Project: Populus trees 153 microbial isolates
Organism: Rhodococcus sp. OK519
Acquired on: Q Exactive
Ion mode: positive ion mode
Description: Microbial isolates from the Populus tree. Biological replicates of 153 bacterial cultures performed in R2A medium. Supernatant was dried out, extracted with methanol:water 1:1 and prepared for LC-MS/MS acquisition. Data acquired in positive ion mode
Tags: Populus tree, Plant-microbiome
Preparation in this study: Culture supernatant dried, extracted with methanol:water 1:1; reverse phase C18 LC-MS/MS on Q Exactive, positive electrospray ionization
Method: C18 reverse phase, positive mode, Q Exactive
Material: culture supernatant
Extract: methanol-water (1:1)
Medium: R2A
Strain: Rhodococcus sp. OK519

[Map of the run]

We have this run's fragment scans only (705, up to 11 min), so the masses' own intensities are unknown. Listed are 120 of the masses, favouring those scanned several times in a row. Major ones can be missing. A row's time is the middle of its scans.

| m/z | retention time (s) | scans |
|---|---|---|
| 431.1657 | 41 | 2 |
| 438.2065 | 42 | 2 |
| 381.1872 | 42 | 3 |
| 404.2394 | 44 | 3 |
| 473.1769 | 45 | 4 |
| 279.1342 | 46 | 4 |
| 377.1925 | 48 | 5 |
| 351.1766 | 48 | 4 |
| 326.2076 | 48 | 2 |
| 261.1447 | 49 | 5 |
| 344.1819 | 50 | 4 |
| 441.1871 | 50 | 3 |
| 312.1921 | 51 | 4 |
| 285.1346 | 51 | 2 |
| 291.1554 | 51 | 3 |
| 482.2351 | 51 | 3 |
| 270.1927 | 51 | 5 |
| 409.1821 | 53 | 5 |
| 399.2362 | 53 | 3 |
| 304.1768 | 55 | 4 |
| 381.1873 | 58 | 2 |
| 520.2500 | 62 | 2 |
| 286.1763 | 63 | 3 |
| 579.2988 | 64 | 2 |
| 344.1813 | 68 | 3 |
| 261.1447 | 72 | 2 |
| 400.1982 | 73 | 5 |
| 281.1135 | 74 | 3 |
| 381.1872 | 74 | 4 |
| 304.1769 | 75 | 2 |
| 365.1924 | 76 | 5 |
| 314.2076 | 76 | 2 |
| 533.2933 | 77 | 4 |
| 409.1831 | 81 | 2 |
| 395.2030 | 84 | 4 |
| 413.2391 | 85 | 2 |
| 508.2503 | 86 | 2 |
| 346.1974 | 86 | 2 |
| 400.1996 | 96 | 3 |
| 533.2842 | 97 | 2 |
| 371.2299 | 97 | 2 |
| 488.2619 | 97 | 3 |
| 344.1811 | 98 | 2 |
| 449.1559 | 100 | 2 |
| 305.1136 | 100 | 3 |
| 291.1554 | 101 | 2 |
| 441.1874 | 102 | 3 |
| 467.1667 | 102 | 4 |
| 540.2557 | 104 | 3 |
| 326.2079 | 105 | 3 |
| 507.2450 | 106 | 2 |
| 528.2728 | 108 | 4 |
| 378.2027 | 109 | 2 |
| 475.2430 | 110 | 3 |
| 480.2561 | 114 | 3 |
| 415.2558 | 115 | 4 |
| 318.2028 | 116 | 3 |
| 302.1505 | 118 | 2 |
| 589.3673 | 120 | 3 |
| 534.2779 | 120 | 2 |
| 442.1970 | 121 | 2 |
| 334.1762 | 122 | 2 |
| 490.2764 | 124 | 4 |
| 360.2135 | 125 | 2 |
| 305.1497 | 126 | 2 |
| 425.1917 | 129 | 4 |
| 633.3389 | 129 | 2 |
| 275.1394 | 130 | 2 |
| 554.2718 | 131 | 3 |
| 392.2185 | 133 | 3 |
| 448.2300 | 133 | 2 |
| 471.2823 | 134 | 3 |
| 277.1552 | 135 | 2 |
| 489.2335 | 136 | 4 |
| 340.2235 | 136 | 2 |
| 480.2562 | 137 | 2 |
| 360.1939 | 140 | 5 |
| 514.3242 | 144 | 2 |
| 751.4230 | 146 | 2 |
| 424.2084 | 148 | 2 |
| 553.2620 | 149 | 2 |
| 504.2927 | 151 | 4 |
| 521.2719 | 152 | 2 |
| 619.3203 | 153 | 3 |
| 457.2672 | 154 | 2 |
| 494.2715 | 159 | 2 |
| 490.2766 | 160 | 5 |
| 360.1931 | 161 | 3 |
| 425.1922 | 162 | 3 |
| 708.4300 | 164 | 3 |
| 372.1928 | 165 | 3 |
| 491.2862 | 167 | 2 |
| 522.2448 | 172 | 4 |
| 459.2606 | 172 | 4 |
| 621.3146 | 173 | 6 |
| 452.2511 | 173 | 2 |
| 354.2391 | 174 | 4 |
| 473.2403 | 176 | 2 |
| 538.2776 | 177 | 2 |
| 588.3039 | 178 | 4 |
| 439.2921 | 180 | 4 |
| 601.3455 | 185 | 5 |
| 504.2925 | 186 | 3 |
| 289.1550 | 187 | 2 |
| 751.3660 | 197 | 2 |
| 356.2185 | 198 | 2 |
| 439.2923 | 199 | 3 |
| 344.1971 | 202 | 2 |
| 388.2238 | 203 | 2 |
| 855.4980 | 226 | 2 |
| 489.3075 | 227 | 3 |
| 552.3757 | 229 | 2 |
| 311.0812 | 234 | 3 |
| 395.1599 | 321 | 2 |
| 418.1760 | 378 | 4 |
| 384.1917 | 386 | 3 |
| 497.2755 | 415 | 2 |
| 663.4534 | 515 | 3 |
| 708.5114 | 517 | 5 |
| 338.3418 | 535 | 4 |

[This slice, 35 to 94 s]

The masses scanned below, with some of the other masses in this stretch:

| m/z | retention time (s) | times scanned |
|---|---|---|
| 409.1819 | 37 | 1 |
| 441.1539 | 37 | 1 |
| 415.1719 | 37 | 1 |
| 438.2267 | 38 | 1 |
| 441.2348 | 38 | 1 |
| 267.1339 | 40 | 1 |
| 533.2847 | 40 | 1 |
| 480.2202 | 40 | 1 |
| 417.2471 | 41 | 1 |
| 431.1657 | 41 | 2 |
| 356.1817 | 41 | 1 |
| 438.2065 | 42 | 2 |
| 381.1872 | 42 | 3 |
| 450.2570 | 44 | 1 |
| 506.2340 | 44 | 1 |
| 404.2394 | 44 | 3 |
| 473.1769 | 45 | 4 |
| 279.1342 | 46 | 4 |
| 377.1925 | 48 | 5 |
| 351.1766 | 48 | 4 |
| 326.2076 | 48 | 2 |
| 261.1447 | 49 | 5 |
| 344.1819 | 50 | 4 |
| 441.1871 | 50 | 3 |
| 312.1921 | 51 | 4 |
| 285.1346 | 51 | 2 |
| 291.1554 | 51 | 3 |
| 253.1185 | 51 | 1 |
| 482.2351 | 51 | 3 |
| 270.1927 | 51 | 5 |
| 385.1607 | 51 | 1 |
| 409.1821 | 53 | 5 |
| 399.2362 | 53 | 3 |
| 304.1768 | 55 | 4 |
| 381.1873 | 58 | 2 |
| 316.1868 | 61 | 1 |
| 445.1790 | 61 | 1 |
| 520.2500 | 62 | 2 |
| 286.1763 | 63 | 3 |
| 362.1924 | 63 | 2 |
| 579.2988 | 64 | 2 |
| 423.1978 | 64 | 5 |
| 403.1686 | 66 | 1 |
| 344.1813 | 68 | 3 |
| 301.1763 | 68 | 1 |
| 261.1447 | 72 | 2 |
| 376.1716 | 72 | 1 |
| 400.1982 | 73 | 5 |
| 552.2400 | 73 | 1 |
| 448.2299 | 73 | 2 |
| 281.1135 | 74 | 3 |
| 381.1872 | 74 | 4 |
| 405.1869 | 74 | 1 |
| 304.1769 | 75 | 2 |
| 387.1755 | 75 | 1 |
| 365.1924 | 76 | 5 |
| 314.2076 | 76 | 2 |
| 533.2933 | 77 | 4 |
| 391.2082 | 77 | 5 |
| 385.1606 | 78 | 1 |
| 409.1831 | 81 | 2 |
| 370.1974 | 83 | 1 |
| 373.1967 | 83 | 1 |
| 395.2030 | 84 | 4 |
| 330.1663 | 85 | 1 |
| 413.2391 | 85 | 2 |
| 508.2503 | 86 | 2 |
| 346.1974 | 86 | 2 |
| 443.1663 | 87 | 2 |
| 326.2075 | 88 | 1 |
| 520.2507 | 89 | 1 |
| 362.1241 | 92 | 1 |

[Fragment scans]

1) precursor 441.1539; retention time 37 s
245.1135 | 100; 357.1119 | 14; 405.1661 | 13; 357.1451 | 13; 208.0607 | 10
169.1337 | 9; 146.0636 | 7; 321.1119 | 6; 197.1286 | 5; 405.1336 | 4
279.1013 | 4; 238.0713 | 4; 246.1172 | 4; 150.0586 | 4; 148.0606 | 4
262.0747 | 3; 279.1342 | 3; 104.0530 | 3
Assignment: Small ions: 169.1337 C9H17N2O+. Candidate ion formulas, none certain: C16H29N2O10S+ 0.17. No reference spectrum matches.

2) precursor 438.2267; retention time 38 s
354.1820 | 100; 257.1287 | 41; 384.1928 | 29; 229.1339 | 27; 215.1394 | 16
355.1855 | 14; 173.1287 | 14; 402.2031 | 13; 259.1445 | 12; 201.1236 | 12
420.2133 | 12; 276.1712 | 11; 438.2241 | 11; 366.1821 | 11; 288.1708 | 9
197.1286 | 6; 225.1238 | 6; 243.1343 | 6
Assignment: Small ions: 173.1287 C8H17N2O2+. Candidate ion formulas, none certain: C18H36N3O7S+ 0.13; C20H33N5O4P+ 0.08. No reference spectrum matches.

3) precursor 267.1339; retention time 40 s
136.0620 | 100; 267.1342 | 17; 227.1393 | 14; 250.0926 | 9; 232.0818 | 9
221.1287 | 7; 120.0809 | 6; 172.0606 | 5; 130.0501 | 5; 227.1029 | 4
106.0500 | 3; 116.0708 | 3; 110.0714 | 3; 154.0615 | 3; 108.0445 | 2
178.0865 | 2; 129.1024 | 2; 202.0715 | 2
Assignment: The ion is C13H19N2O4+. This scan alone may not settle the call.

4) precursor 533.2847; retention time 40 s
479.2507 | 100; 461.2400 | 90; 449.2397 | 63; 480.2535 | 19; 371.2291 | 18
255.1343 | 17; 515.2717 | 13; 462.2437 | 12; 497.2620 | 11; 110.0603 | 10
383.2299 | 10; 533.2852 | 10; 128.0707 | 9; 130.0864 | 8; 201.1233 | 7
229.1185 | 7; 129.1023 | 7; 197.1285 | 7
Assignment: Small ions: 130.0864 C6H12NO2+, 129.1023 C6H13N2O+, 128.0707 C6H10NO2+, 110.0603 C6H8NO+. Formula: undetermined. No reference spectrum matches.

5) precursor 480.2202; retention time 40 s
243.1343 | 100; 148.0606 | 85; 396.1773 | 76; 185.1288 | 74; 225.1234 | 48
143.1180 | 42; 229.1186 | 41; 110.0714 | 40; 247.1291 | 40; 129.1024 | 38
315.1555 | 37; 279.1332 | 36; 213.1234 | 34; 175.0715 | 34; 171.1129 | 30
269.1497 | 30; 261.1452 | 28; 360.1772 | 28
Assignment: Small ions: 171.1129 C8H15N2O2+, 148.0606 C5H10NO4+, 143.1180 C7H15N2O+, 129.1024 C6H13N2O+, 110.0714 C5H8N3+. Commonly read as 110.0714 (histidine immonium), though other structures fit. Candidate ion formulas, none certain: C19H34N3O11+ 0.09. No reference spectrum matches.

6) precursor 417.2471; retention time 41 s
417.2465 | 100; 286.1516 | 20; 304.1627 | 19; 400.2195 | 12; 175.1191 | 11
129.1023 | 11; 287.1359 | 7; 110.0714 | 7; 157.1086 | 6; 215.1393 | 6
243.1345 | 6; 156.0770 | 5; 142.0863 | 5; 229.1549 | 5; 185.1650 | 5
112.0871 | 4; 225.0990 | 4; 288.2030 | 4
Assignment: Likely formula C17H32N6O6 ([M+H]+, ion C17H33N6O6+). Confidence 0.81.
Assigned peaks:
m/z 417.2465 C17H33N6O6+ precursor
m/z 400.2195 C17H30N5O6+ (NH3 lost)
m/z 304.1627 C11H22N5O5+ (C6H11NO lost)
m/z 288.2030 C12H26N5O3+ (C5H7NO3 lost)
m/z 287.1359 C11H19N4O5+ (C6H14N2O lost)
m/z 286.1516 C11H20N5O4+ (C6H13NO2 lost)
m/z 243.1345 C11H19N2O4+ (C6H14N4O2 lost)
m/z 229.1549 C11H21N2O3+ (C6H12N4O3 lost)
m/z 225.0990 C9H13N4O3+ (C8H20N2O3 lost)
m/z 215.1393 C10H19N2O3+
m/z 185.1650 C10H21N2O+
m/z 175.1191 C6H15N4O2+
m/z 157.1086 C6H13N4O+
m/z 156.0770 C6H10N3O2+
m/z 142.0863 C7H12NO2+
m/z 129.1023 C6H13N2O+
m/z 112.0871 C5H10N3+
m/z 110.0714 C5H8N3+

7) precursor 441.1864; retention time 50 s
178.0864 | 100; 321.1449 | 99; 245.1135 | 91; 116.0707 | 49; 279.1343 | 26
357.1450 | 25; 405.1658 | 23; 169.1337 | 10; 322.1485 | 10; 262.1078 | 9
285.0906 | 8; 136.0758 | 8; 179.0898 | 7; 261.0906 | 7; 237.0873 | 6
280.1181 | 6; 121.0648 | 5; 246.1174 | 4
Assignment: Likely formula C20H28N2O9 ([M+H]+, ion C20H29N2O9+). This scan alone may not settle the call. Confidence 0.88.
Assigned peaks:
m/z 405.1658 C20H25N2O7+ (2 H2O lost)
m/z 357.1450 C19H21N2O5+
m/z 321.1449 C16H21N2O5+ (C4H8O4 lost)
m/z 280.1181 C14H18NO5+ (C6H11NO4 lost)
m/z 279.1343 C14H19N2O4+ (C6H10O5 lost)
m/z 262.1078 C14H16NO4+ (C6H13NO5 lost)
m/z 261.0906 C18H13O2+
m/z 245.1135 C10H17N2O5+ (C10H12O4 lost)
m/z 237.0873 C11H13N2O4+
m/z 178.0864 C10H12NO2+
m/z 169.1337 C9H17N2O+
m/z 136.0758 C8H10NO+
m/z 121.0648 C8H9O+
m/z 116.0707 C5H10NO2+

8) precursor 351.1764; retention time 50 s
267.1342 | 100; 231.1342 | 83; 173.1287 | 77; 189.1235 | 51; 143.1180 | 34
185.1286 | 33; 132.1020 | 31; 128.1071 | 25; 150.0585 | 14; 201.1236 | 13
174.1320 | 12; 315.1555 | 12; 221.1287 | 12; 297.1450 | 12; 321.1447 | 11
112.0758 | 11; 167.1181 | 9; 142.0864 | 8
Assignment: Likely formula C14H26N2O8 ([M+H]+, ion C14H27N2O8+). Confidence 0.89.
Assigned peaks:
m/z 315.1555 C14H23N2O6+ (2 H2O lost)
m/z 297.1450 C14H21N2O5+ (3 H2O lost)
m/z 267.1342 C13H19N2O4+
m/z 231.1342 C10H19N2O4+ (C4H8O4 lost)
m/z 221.1287 C12H17N2O2+
m/z 201.1236 C9H17N2O3+ (C5H10O5 lost)
m/z 189.1235 C8H17N2O3+ (C6H10O5 lost)
m/z 185.1286 C9H17N2O2+ (C5H10O6 lost)
m/z 173.1287 C8H17N2O2+ (C6H10O6 lost)
m/z 167.1181 C9H15N2O+ (C5H12O7 lost)
m/z 143.1180 C7H15N2O+
m/z 142.0864 C7H12NO2+
m/z 132.1020 C6H14NO2+
m/z 128.1071 C7H14NO+
m/z 112.0758 C6H10NO+

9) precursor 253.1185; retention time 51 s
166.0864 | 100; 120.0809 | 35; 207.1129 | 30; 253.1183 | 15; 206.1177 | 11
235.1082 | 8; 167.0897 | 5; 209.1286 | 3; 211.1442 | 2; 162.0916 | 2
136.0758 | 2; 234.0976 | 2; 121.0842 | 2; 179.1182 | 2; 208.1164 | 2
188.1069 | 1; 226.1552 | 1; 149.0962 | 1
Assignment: C12H16N2O4, [M+H]+: Ser-phe or an isomer (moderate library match). NC(CO)C(=O)NC(Cc1ccccc1)C(=O)O. Belongs to Organic acids and derivatives / Carboxylic acids and derivatives.
Assigned peaks:
m/z 253.1183 C12H17N2O4+ precursor
m/z 235.1082 C12H15N2O3+ (H2O lost)
m/z 207.1129 C11H15N2O2+ (CH2O2 lost)
m/z 166.0864 C9H12NO2+ (C3H5NO2 lost)
m/z 162.0916 C10H12NO+ (C2H5NO3 lost)
m/z 136.0758 C8H10NO+ (C4H7NO3 lost)
m/z 120.0809 C8H10N+ (C4H7NO4 lost)

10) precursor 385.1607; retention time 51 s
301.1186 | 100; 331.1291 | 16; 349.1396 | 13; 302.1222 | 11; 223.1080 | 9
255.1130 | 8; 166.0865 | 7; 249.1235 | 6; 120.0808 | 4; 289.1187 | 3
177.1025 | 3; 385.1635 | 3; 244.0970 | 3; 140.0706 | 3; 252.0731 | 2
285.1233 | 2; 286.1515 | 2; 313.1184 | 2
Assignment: Likely formula C17H24N2O8 ([M+H]+, ion C17H25N2O8+). Confidence 0.95. Class: Carboxylic acids and derivatives.
Assigned peaks:
m/z 385.1635 C17H25N2O8+ precursor
m/z 349.1396 C17H21N2O6+ (2 H2O lost)
m/z 331.1291 C17H19N2O5+ (3 H2O lost)
m/z 301.1186 C16H17N2O4+
m/z 255.1130 C15H15N2O2+
m/z 249.1235 C13H17N2O3+ (C4H8O5 lost)
m/z 223.1080 C11H15N2O3+ (C6H10O5 lost)
m/z 166.0865 C9H12NO2+
Structure candidates for C17H24N2O8 [M+H]+, most likely first:
O=C(CNCC(=O)C(O)C(O)C(O)CO)NC(Cc1ccccc1)C(=O)O (in silico) (0.11)
none of these (0.89)

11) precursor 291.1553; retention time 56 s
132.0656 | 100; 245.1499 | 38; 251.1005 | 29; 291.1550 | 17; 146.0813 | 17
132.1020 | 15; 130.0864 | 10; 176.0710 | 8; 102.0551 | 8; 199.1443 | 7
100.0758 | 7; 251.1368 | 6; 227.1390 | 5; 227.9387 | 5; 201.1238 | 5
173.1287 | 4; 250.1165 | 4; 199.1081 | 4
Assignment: Likely formula C12H22N2O6 ([M+H]+, ion C12H23N2O6+). Confidence 0.92. Class: Carboxylic acids and derivatives.
Assigned peaks:
m/z 291.1550 C12H23N2O6+ precursor
m/z 245.1499 C11H21N2O4+ (CH2O2 lost)
m/z 227.1390 C11H19N2O3+ (CH2O2 + H2O lost)
m/z 201.1238 C9H17N2O3+ (C3H6O3 lost)
m/z 199.1443 C10H19N2O2+ (C2H4O4 lost)
m/z 176.0710 C10H10NO2+
m/z 173.1287 C8H17N2O2+ (C4H6O4 lost)
m/z 146.0813 C6H12NO3+ (C6H11NO3 lost)
m/z 132.1020 C6H14NO2+ (C6H9NO4 lost)
m/z 132.0656 C5H10NO3+ (C7H13NO3 lost)
m/z 130.0864 C6H12NO2+ (C6H11NO4 lost)
m/z 102.0551 C4H8NO2+ (C8H15NO4 lost)
m/z 100.0758 C5H10NO+ (C7H13NO5 lost)

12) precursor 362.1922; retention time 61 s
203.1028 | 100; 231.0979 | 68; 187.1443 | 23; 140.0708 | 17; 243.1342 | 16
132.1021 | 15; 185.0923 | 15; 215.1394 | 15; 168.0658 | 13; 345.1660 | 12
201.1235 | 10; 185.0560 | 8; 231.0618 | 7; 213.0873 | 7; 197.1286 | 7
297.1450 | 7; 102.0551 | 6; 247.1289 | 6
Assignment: Likely formula C15H27N3O7 ([M+H]+, ion C15H28N3O7+). Confidence 0.98.
Assigned peaks:
m/z 345.1660 C15H25N2O7+ (NH3 lost)
m/z 297.1450 C14H21N2O5+
m/z 247.1289 C10H19N2O5+ (C5H9NO2 lost)
m/z 243.1342 C11H19N2O4+ (C4H9NO3 lost)
m/z 231.0979 C9H15N2O5+ (C6H13NO2 lost)
m/z 231.0618 C8H11N2O6+ (C7H17NO lost)
m/z 215.1394 C10H19N2O3+ (C5H9NO4 lost)
m/z 213.0873 C9H13N2O4+ (C6H15NO3 lost)
m/z 203.1028 C8H15N2O4+ (C7H13NO3 lost)
m/z 201.1235 C9H17N2O3+ (C6H11NO4 lost)
m/z 197.1286 C10H17N2O2+ (C5H11NO5 lost)
m/z 187.1443 C9H19N2O2+ (C6H9NO5 lost)
m/z 185.0923 C8H13N2O3+ (C7H15NO4 lost)
m/z 185.0560 C7H9N2O4+ (C8H19NO3 lost)
m/z 168.0658 C8H10NO3+ (C7H18N2O4 lost)
m/z 140.0708 C7H10NO2+
m/z 132.1021 C6H14NO2+
m/z 102.0551 C4H8NO2+

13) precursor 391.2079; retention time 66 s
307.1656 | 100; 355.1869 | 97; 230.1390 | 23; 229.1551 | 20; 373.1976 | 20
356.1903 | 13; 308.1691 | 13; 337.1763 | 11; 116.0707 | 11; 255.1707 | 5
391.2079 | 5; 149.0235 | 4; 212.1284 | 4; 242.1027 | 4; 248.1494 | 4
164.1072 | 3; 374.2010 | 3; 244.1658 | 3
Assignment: Tentative composition C17H31N2O8+. Confidence 0.76.
Assigned peaks:
m/z 391.2079 C17H31N2O8+ precursor
m/z 373.1976 C17H29N2O7+ (H2O lost)
m/z 355.1869 C17H27N2O6+ (2 H2O lost)
m/z 337.1763 C17H25N2O5+ (3 H2O lost)
m/z 307.1656 C16H23N2O4+
m/z 255.1707 C13H23N2O3+ (C4H8O5 lost)
m/z 230.1390 C11H20NO4+ (C6H11NO4 lost)
m/z 229.1551 C11H21N2O3+ (C6H10O5 lost)
m/z 116.0707 C5H10NO2+

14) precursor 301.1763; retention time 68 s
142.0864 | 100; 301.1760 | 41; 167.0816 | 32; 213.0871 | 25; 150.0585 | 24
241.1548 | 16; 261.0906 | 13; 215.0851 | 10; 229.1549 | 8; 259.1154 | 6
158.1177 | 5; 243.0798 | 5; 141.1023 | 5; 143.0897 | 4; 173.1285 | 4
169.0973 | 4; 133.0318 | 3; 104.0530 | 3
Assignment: Likely formula C14H24N2O5 ([M+H]+, ion C14H25N2O5+). Confidence 0.84. Class: Carboxylic acids and derivatives.
Assigned peaks:
m/z 301.1760 C14H25N2O5+ precursor
m/z 241.1548 C12H21N2O3+ (C2H4O2 lost)
m/z 229.1549 C11H21N2O3+ (C3H4O2 lost)
m/z 213.0871 C9H13N2O4+ (C5H12O lost)
m/z 173.1285 C8H17N2O2+ (C6H8O3 lost)
m/z 167.0816 C8H11N2O2+ (C6H14O3 lost)
m/z 158.1177 C8H16NO2+ (C6H9NO3 lost)
m/z 142.0864 C7H12NO2+ (C7H13NO3 lost)
m/z 141.1023 C7H13N2O+ (C7H12O4 lost)

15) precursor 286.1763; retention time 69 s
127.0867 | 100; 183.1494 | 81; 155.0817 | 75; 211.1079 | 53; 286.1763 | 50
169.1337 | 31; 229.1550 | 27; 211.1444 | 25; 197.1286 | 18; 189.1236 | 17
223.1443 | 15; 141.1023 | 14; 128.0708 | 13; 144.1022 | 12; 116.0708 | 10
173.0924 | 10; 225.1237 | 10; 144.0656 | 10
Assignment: Likely formula C13H23N3O4 ([M+H]+, ion C13H24N3O4+). Confidence 0.99.
Assigned peaks:
m/z 286.1763 C13H24N3O4+ precursor
m/z 229.1550 C11H21N2O3+ (C2H3NO lost)
m/z 225.1237 C11H17N2O3+ (C2H7NO lost)
m/z 223.1443 C12H19N2O2+ (CH5NO2 lost)
m/z 211.1444 C11H19N2O2+ (C2H5NO2 lost)
m/z 211.1079 C10H15N2O3+ (C3H9NO lost)
m/z 197.1286 C10H17N2O2+ (C3H7NO2 lost)
m/z 189.1236 C8H17N2O3+ (C5H7NO lost)
m/z 183.1494 C10H19N2O+ (C3H5NO3 lost)
m/z 173.0924 C7H13N2O3+ (C6H11NO lost)
m/z 169.1337 C9H17N2O+ (C4H7NO3 lost)
m/z 155.0817 C7H11N2O2+ (C6H13NO2 lost)
m/z 144.1022 C7H14NO2+ (C6H10N2O2 lost)
m/z 144.0656 C6H10NO3+ (C7H14N2O lost)
m/z 141.1023 C7H13N2O+ (C6H11NO3 lost)
m/z 128.0708 C6H10NO2+ (C7H14N2O2 lost)
m/z 127.0867 C6H11N2O+ (C7H13NO3 lost)
m/z 116.0708 C5H10NO2+ (C8H14N2O2 lost)

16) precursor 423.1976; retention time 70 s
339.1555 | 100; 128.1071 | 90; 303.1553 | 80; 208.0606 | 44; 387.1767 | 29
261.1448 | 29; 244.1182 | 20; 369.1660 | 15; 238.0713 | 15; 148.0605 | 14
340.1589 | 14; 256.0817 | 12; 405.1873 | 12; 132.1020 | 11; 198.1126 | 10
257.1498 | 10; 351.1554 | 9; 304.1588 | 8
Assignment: Likely formula C17H30N2O10 ([M+H]+, ion C17H31N2O10+). Confidence 0.98. Class: Carboxylic acids and derivatives.
Assigned peaks:
m/z 405.1873 C17H29N2O9+ (H2O lost)
m/z 387.1767 C17H27N2O8+ (2 H2O lost)
m/z 369.1660 C17H25N2O7+ (3 H2O lost)
m/z 351.1554 C17H23N2O6+
m/z 339.1555 C16H23N2O6+
m/z 303.1553 C13H23N2O6+ (C4H8O4 lost)
m/z 261.1448 C11H21N2O5+ (C6H10O5 lost)
m/z 257.1498 C12H21N2O4+ (C5H10O6 lost)
m/z 244.1182 C11H18NO5+ (C6H13NO5 lost)
m/z 208.0606 C10H10NO4+
m/z 198.1126 C10H16NO3+
m/z 148.0605 C5H10NO4+
m/z 132.1020 C6H14NO2+
m/z 128.1071 C7H14NO+

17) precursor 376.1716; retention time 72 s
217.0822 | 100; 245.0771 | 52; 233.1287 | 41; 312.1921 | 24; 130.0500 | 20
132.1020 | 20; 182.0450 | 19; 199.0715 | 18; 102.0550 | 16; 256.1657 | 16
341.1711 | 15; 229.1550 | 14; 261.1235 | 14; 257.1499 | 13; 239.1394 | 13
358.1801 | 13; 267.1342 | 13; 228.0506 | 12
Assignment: Likely formula C15H25N3O8 ([M+H]+, ion C15H26N3O8+). Confidence 0.96.
Assigned peaks:
m/z 267.1342 C13H19N2O4+ (C2H7NO4 lost)
m/z 261.1235 C14H17N2O3+
m/z 257.1499 C12H21N2O4+ (C3H5NO4 lost)
m/z 256.1657 C12H22N3O3+ (C3H4O5 lost)
m/z 245.0771 C9H13N2O6+ (C6H13NO2 lost)
m/z 239.1394 C12H19N2O3+ (C3H7NO5 lost)
m/z 233.1287 C13H17N2O2+
m/z 229.1550 C11H21N2O3+ (C4H5NO5 lost)
m/z 228.0506 C9H10NO6+ (C6H16N2O2 lost)
m/z 217.0822 C8H13N2O5+ (C7H13NO3 lost)
m/z 199.0715 C8H11N2O4+ (C7H15NO4 lost)
m/z 182.0450 C8H8NO4+ (C7H18N2O4 lost)
m/z 132.1020 C6H14NO2+
m/z 130.0500 C5H8NO3+
m/z 102.0550 C4H8NO2+

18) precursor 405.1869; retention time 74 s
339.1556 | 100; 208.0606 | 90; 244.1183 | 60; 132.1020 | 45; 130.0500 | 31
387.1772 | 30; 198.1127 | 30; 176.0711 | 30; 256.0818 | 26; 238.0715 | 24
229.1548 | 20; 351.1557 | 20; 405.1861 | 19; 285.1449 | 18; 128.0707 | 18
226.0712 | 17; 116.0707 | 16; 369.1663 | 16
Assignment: Likely formula C17H28N2O9 ([M+H]+, ion C17H29N2O9+). Confidence 0.84. Class: Carboxylic acids and derivatives.
Assigned peaks:
m/z 405.1861 C17H29N2O9+ precursor
m/z 387.1772 C17H27N2O8+ (H2O lost)
m/z 369.1663 C17H25N2O7+ (2 H2O lost)
m/z 351.1557 C17H23N2O6+ (3 H2O lost)
m/z 339.1556 C16H23N2O6+
m/z 285.1449 C13H21N2O5+ (C4H8O4 lost)
m/z 256.0818 C11H14NO6+ (C6H15NO3 lost)
m/z 244.1183 C11H18NO5+ (C6H11NO4 lost)
m/z 229.1548 C11H21N2O3+ (C6H8O6 lost)
m/z 226.0712 C10H12NO5+ (C7H17NO4 lost)
m/z 208.0606 C10H10NO4+
m/z 198.1127 C10H16NO3+
m/z 176.0711 C10H10NO2+
m/z 132.1020 C6H14NO2+
m/z 130.0500 C5H8NO3+
m/z 128.0707 C6H10NO2+
m/z 116.0707 C5H10NO2+

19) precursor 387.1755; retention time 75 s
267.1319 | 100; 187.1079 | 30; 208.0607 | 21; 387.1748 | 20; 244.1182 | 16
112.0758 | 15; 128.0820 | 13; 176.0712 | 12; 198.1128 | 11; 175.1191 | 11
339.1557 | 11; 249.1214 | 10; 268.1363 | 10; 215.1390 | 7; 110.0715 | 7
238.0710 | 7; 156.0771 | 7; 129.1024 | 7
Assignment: Elutes with scan 18, and together they fit one molecule, C17H28N2O9, as [M+H]+ there and [M+H-H2O]+ here. Going by this scan only: Tentative composition C15H28N2NaO8+. This scan alone may not settle the call. Confidence 0.76.
Assigned peaks:
m/z 387.1748 C15H28N2NaO8+ precursor
m/z 267.1319 C11H20N2NaO4+ (C4H8O4 lost)
m/z 249.1214 C11H18N2NaO3+ (C4H10O5 lost)
m/z 244.1182 C11H18NO5+ (C4H10NNaO3 lost)
m/z 215.1390 C10H19N2O3+ (C5H9NaO5 lost)
m/z 208.0607 C10H10NO4+
m/z 198.1128 C10H16NO3+ (C5H12NNaO5 lost)
m/z 187.1079 C8H15N2O3+
m/z 176.0712 C10H10NO2+
m/z 129.1024 C6H13N2O+
m/z 112.0758 C6H10NO+

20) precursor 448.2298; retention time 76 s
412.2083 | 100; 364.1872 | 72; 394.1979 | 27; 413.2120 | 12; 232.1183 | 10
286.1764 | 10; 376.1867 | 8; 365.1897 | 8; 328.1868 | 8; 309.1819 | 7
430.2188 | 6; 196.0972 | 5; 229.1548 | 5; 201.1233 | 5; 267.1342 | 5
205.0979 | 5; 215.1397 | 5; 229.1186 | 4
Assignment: Likely formula C19H33N3O9 ([M+H]+, ion C19H34N3O9+). Confidence 0.95. Class: Carboxylic acids and derivatives.
Assigned peaks:
m/z 430.2188 C19H32N3O8+ (H2O lost)
m/z 412.2083 C19H30N3O7+ (2 H2O lost)
m/z 394.1979 C19H28N3O6+ (3 H2O lost)
m/z 376.1867 C19H26N3O5+
m/z 364.1872 C18H26N3O5+
m/z 328.1868 C15H26N3O5+ (C4H8O4 lost)
m/z 309.1819 C16H25N2O4+ (C3H9NO5 lost)
m/z 286.1764 C13H24N3O4+ (C6H10O5 lost)
m/z 267.1342 C13H19N2O4+ (C6H15NO5 lost)
m/z 232.1183 C10H18NO5+
m/z 229.1548 C11H21N2O3+
m/z 229.1186 C10H17N2O4+
m/z 215.1397 C10H19N2O3+
m/z 205.0979 C11H13N2O2+
m/z 201.1233 C9H17N2O3+
m/z 196.0972 C10H14NO3+

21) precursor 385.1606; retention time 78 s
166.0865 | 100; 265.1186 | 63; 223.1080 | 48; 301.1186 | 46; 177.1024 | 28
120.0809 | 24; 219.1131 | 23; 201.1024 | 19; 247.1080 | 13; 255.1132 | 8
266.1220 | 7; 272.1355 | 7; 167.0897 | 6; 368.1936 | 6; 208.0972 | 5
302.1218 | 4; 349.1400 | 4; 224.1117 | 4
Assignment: Likely formula C17H24N2O8 ([M+H]+, ion C17H25N2O8+). Confidence 1.00. Class: Carboxylic acids and derivatives.
Assigned peaks:
m/z 349.1400 C17H21N2O6+ (2 H2O lost)
m/z 301.1186 C16H17N2O4+
m/z 265.1186 C13H17N2O4+ (C4H8O4 lost)
m/z 255.1132 C15H15N2O2+
m/z 247.1080 C13H15N2O3+ (C4H10O5 lost)
m/z 223.1080 C11H15N2O3+ (C6H10O5 lost)
m/z 219.1131 C12H15N2O2+ (C5H10O6 lost)
m/z 208.0972 C11H14NO3+ (C6H11NO5 lost)
m/z 201.1024 C12H13N2O+ (C5H12O7 lost)
m/z 177.1024 C10H13N2O+
m/z 166.0865 C9H12NO2+
m/z 120.0809 C8H10N+

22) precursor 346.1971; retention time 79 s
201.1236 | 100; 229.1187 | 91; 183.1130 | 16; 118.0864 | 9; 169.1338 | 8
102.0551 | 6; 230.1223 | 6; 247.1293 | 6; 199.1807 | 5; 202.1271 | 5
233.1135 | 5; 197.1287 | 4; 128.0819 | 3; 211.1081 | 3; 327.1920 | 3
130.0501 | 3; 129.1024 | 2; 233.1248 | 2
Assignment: Likely formula C15H27N3O6 ([M+H]+, ion C15H28N3O6+). Confidence 0.99.
Assigned peaks:
m/z 247.1293 C10H19N2O5+ (C5H9NO lost)
m/z 233.1135 C9H17N2O5+ (C6H11NO lost)
m/z 229.1187 C10H17N2O4+ (C5H11NO2 lost)
m/z 201.1236 C9H17N2O3+ (C6H11NO3 lost)
m/z 199.1807 C11H23N2O+ (C4H5NO5 lost)
m/z 183.1130 C9H15N2O2+ (C6H13NO4 lost)
m/z 169.1338 C9H17N2O+ (C6H11NO5 lost)
m/z 118.0864 C5H12NO2+
m/z 102.0551 C4H8NO2+
Structure candidates for C15H27N3O6 [M+H]+, most likely first:
Val-Glu-Val, CC(C)C(N)C(=O)NC(CCC(=O)O)C(=O)NC(C(=O)O)C(C)C (0.10)
Glu-Val-Val, CC(C)C(NC(=O)C(NC(=O)C(N)CCC(=O)O)C(C)C)C(=O)O (0.04)
none of these (0.86)

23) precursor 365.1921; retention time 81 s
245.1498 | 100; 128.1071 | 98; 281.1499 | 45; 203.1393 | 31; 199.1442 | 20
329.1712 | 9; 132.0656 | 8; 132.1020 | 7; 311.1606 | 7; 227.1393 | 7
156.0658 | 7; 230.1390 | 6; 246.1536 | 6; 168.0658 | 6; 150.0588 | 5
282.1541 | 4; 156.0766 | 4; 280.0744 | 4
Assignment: Likely formula C15H28N2O8 ([M+H]+, ion C15H29N2O8+). Confidence 0.88.
Assigned peaks:
m/z 329.1712 C15H25N2O6+ (2 H2O lost)
m/z 311.1606 C15H23N2O5+ (3 H2O lost)
m/z 281.1499 C14H21N2O4+
m/z 245.1498 C11H21N2O4+ (C4H8O4 lost)
m/z 230.1390 C11H20NO4+ (C4H9NO4 lost)
m/z 227.1393 C11H19N2O3+ (C4H10O5 lost)
m/z 203.1393 C9H19N2O3+ (C6H10O5 lost)
m/z 199.1442 C10H19N2O2+ (C5H10O6 lost)
m/z 168.0658 C8H10NO3+
m/z 156.0658 C7H10NO3+
m/z 132.1020 C6H14NO2+
m/z 132.0656 C5H10NO3+
m/z 128.1071 C7H14NO+

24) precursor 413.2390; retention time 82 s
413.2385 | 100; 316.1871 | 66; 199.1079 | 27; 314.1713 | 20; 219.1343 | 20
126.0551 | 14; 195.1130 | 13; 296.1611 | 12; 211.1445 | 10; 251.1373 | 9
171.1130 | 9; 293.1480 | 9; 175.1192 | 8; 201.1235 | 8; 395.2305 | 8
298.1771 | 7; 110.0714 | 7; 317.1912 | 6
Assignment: Likely formula C19H32N4O6 ([M+H]+, ion C19H33N4O6+). Confidence 0.97. Class: Polypeptides.
Assigned peaks:
m/z 413.2385 C19H33N4O6+ precursor
m/z 395.2305 C19H31N4O5+ (H2O lost)
m/z 316.1871 C14H26N3O5+ (C5H7NO lost)
m/z 314.1713 C14H24N3O5+ (C5H9NO lost)
m/z 298.1771 C14H24N3O4+ (C5H9NO2 lost)
m/z 296.1611 C14H22N3O4+ (C5H11NO2 lost)
m/z 219.1343 C9H19N2O4+ (C10H14N2O2 lost)
m/z 211.1445 C11H19N2O2+
m/z 201.1235 C9H17N2O3+
m/z 199.1079 C9H15N2O3+
m/z 195.1130 C10H15N2O2+
m/z 175.1192 C6H15N4O2+
m/z 171.1130 C8H15N2O2+
m/z 126.0551 C6H8NO2+
m/z 110.0714 C5H8N3+
Structure candidates for C19H32N4O6 [M+H]+, most likely first:
CC(C)C(NC(=O)C(NC(=O)C1CCCN1C(=O)C1CCCN1)C(C)O)C(=O)O (in silico) (0.20)
none of these (0.80)

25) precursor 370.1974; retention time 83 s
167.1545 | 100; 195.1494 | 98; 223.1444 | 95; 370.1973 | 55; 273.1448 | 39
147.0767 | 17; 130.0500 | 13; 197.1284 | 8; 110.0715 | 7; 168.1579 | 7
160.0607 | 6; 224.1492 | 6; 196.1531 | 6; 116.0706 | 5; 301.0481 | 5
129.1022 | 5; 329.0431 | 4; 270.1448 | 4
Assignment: Likely formula C17H27N3O6 ([M+H]+, ion C17H28N3O6+). Confidence 0.89.
Assigned peaks:
m/z 370.1973 C17H28N3O6+ precursor
m/z 273.1448 C12H21N2O5+ (C5H7NO lost)
m/z 223.1444 C12H19N2O2+ (C5H9NO4 lost)
m/z 197.1284 C10H17N2O2+ (C7H11NO4 lost)
m/z 195.1494 C11H19N2O+ (C6H9NO5 lost)
m/z 167.1545 C10H19N2+
m/z 160.0607 C6H10NO4+
m/z 147.0767 C5H11N2O3+
m/z 130.0500 C5H8NO3+
m/z 129.1022 C6H13N2O+
m/z 116.0706 C5H10NO2+
m/z 110.0715 C5H8N3+

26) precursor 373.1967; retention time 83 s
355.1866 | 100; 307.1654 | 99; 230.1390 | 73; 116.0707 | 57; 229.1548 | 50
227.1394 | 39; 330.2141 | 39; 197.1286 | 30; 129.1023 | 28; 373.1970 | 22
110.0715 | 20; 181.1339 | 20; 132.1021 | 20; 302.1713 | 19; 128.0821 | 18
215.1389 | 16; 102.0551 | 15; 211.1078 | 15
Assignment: The ion is C17H29N2O7+. Confidence 0.95. Class: Carboxylic acids and derivatives.
Assigned peaks:
m/z 373.1970 C17H29N2O7+ precursor
m/z 355.1866 C17H27N2O6+ (H2O lost)
m/z 307.1654 C16H23N2O4+
m/z 230.1390 C11H20NO4+ (C6H9NO3 lost)
m/z 229.1548 C11H21N2O3+ (C6H8O4 lost)
m/z 227.1394 C11H19N2O3+ (C6H10O4 lost)
m/z 215.1389 C10H19N2O3+ (C7H10O4 lost)
m/z 211.1078 C10H15N2O3+ (C7H14O4 lost)
m/z 197.1286 C10H17N2O2+ (C7H12O5 lost)
m/z 181.1339 C10H17N2O+ (C7H12O6 lost)
m/z 132.1021 C6H14NO2+
m/z 129.1023 C6H13N2O+
m/z 116.0707 C5H10NO2+
m/z 102.0551 C4H8NO2+

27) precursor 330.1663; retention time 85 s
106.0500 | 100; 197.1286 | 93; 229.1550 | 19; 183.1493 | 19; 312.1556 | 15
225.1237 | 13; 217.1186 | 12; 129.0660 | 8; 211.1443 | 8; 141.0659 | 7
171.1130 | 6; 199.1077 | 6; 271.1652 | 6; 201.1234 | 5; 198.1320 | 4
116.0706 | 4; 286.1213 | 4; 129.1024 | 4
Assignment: Likely formula C14H23N3O6 ([M+H]+, ion C14H24N3O6+). Confidence 0.87.
Assigned peaks:
m/z 312.1556 C14H22N3O5+ (H2O lost)
m/z 271.1652 C13H23N2O4+ (CHNO2 lost)
m/z 229.1550 C11H21N2O3+ (C3H3NO3 lost)
m/z 225.1237 C11H17N2O3+ (C3H7NO3 lost)
m/z 217.1186 C9H17N2O4+ (C5H7NO2 lost)
m/z 211.1443 C11H19N2O2+ (C3H5NO4 lost)
m/z 201.1234 C9H17N2O3+ (C5H7NO3 lost)
m/z 199.1077 C9H15N2O3+ (C5H9NO3 lost)
m/z 197.1286 C10H17N2O2+ (C4H7NO4 lost)
m/z 183.1493 C10H19N2O+ (C4H5NO5 lost)
m/z 171.1130 C8H15N2O2+ (C6H9NO4 lost)
m/z 141.0659 C6H9N2O2+ (C8H15NO4 lost)
m/z 129.1024 C6H13N2O+
m/z 129.0660 C5H9N2O2+
m/z 116.0706 C5H10NO2+
m/z 106.0500 C3H8NO3+

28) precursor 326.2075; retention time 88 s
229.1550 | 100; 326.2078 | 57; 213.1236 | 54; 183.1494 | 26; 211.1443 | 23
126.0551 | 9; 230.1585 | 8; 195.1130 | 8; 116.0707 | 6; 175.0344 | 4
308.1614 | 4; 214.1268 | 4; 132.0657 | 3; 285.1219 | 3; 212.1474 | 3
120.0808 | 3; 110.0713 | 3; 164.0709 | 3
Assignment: Likely formula C16H27N3O4 ([M+H]+, ion C16H28N3O4+). Confidence 0.96. Class: Polypeptides.
Assigned peaks:
m/z 326.2078 C16H28N3O4+ precursor
m/z 229.1550 C11H21N2O3+ (C5H7NO lost)
m/z 213.1236 C10H17N2O3+ (C6H11NO lost)
m/z 211.1443 C11H19N2O2+ (C5H9NO2 lost)
m/z 195.1130 C10H15N2O2+ (C6H13NO2 lost)
m/z 183.1494 C10H19N2O+ (C6H9NO3 lost)
m/z 126.0551 C6H8NO2+
m/z 116.0707 C5H10NO2+
Structure candidates for C16H27N3O4 [M+H]+, most likely first:
Pro-Ile-Pro, CCC(C)C(NC(=O)C1CCCN1)C(=O)N1CCCC1C(=O)O (0.20)
Pro-Pro-Ile, CCC(C)C(NC(=O)C1CCCN1C(=O)C1CCCN1)C(=O)O (0.11)
Pro-Leu-Pro, CC(C)CC(NC(=O)C1CCCN1)C(=O)N1CCCC1C(=O)O (0.08)
Pro-Pro-Leu, CC(C)CC(NC(=O)C1CCCN1C(=O)C1CCCN1)C(=O)O (0.05)
none of these (0.56)

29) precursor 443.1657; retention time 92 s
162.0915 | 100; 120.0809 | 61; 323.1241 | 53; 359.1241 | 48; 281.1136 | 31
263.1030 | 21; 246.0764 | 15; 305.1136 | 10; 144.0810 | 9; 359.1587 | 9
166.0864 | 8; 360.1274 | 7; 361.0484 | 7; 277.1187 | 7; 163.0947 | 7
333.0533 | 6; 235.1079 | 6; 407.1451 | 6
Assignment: Likely formula C19H26N2O10 ([M+H]+, ion C19H27N2O10+). Confidence 0.98. Class: Carboxylic acids and derivatives.
Assigned peaks:
m/z 407.1451 C19H23N2O8+ (2 H2O lost)
m/z 359.1241 C18H19N2O6+
m/z 323.1241 C15H19N2O6+ (C4H8O4 lost)
m/z 305.1136 C15H17N2O5+ (C4H10O5 lost)
m/z 281.1136 C13H17N2O5+ (C6H10O5 lost)
m/z 277.1187 C14H17N2O4+ (C5H10O6 lost)
m/z 263.1030 C13H15N2O4+ (C6H12O6 lost)
m/z 246.0764 C13H12NO4+ (C6H15NO6 lost)
m/z 235.1079 C12H15N2O3+
m/z 166.0864 C9H12NO2+
m/z 162.0915 C10H12NO+
m/z 144.0810 C10H10N+
m/z 120.0809 C8H10N+

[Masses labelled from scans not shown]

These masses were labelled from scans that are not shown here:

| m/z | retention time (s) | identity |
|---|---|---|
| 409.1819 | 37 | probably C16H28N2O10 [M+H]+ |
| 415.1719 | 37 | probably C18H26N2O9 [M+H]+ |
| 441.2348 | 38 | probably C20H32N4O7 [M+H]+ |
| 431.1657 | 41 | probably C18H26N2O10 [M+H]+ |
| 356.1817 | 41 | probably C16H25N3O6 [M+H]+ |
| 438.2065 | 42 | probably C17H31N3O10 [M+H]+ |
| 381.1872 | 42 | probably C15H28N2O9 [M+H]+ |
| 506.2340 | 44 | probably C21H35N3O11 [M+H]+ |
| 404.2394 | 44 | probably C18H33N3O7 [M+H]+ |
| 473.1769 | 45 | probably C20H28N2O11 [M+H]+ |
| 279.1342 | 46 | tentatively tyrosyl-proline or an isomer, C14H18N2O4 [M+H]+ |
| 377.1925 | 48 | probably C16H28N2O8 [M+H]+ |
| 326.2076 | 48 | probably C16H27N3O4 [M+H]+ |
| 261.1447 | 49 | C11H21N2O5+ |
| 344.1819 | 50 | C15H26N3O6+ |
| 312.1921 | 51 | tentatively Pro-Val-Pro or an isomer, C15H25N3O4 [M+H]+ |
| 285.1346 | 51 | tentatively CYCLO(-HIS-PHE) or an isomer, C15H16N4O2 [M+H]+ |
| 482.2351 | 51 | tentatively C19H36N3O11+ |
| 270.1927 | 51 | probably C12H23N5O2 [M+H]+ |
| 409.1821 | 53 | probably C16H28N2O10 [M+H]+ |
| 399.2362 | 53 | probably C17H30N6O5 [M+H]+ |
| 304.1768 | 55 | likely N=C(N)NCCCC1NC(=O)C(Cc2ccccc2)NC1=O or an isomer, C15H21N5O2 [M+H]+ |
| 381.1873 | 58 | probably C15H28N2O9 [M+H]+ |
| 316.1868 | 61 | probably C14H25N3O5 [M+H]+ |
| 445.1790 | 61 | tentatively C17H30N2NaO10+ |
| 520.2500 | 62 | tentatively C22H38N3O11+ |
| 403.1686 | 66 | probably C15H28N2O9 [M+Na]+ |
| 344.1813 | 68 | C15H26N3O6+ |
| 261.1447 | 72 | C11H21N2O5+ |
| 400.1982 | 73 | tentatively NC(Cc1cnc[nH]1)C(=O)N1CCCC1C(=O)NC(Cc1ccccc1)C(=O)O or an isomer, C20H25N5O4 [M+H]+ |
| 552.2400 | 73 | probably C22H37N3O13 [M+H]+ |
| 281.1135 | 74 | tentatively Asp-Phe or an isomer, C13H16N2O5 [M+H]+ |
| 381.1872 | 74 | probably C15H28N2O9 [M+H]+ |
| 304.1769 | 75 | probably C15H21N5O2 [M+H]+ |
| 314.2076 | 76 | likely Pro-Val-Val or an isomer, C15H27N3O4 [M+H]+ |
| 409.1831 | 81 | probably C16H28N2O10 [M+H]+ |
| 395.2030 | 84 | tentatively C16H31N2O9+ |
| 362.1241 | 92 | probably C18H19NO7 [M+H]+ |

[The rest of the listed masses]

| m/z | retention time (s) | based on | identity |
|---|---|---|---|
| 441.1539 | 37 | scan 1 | unknown |
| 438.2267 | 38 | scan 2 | unknown |
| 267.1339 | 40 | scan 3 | probably C13H19N2O4+ |
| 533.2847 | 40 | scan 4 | unknown |
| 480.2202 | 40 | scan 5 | unknown |
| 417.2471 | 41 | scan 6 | probably C17H32N6O6 [M+H]+ |
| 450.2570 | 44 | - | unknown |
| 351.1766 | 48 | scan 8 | probably C14H26N2O8 [M+H]+ |
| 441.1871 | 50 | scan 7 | probably C20H28N2O9 [M+H]+ |
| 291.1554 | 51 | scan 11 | probably C12H22N2O6 [M+H]+ |
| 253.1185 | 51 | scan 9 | tentatively Ser-phe or an isomer, C12H16N2O4 [M+H]+ |
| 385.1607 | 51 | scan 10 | probably C17H24N2O8 [M+H]+ |
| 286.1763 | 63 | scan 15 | probably C13H23N3O4 [M+H]+ |
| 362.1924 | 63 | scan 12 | probably C15H27N3O7 [M+H]+ |
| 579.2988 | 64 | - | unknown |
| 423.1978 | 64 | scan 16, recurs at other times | probably C17H30N2O10 [M+H]+ (perhaps background, or a peak's tail) |
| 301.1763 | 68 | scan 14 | probably C14H24N2O5 [M+H]+ |
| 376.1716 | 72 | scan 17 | probably C15H25N3O8 [M+H]+ |
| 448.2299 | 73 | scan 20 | probably C19H33N3O9 [M+H]+ |
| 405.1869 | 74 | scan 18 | probably C17H28N2O9 [M+H]+ |
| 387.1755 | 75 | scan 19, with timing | probably [M+Na]+ of the molecule that gives 365.1924 (C15H28N2O8) |
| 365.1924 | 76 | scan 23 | probably C15H28N2O8 [M+H]+ |
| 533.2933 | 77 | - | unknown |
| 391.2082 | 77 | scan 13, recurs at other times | tentatively C17H31N2O8+ (perhaps background, or a peak's tail) |
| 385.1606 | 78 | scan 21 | probably C17H24N2O8 [M+H]+ |
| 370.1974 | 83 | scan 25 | probably C17H27N3O6 [M+H]+ |
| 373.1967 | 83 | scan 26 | C17H29N2O7+ |
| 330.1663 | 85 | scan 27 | probably C14H23N3O6 [M+H]+ |
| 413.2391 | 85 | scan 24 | probably C19H32N4O6 [M+H]+ |
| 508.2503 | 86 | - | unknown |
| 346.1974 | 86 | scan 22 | probably C15H27N3O6 [M+H]+ |
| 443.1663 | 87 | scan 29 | probably C19H26N2O10 [M+H]+ |
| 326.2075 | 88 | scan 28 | probably C16H27N3O4 [M+H]+ |
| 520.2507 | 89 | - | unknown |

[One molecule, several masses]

- At 76 s, 2 masses probably come from one molecule, C15H28N2O8: 365.1924 [M+H]+ and 387.1755 [M+Na]+.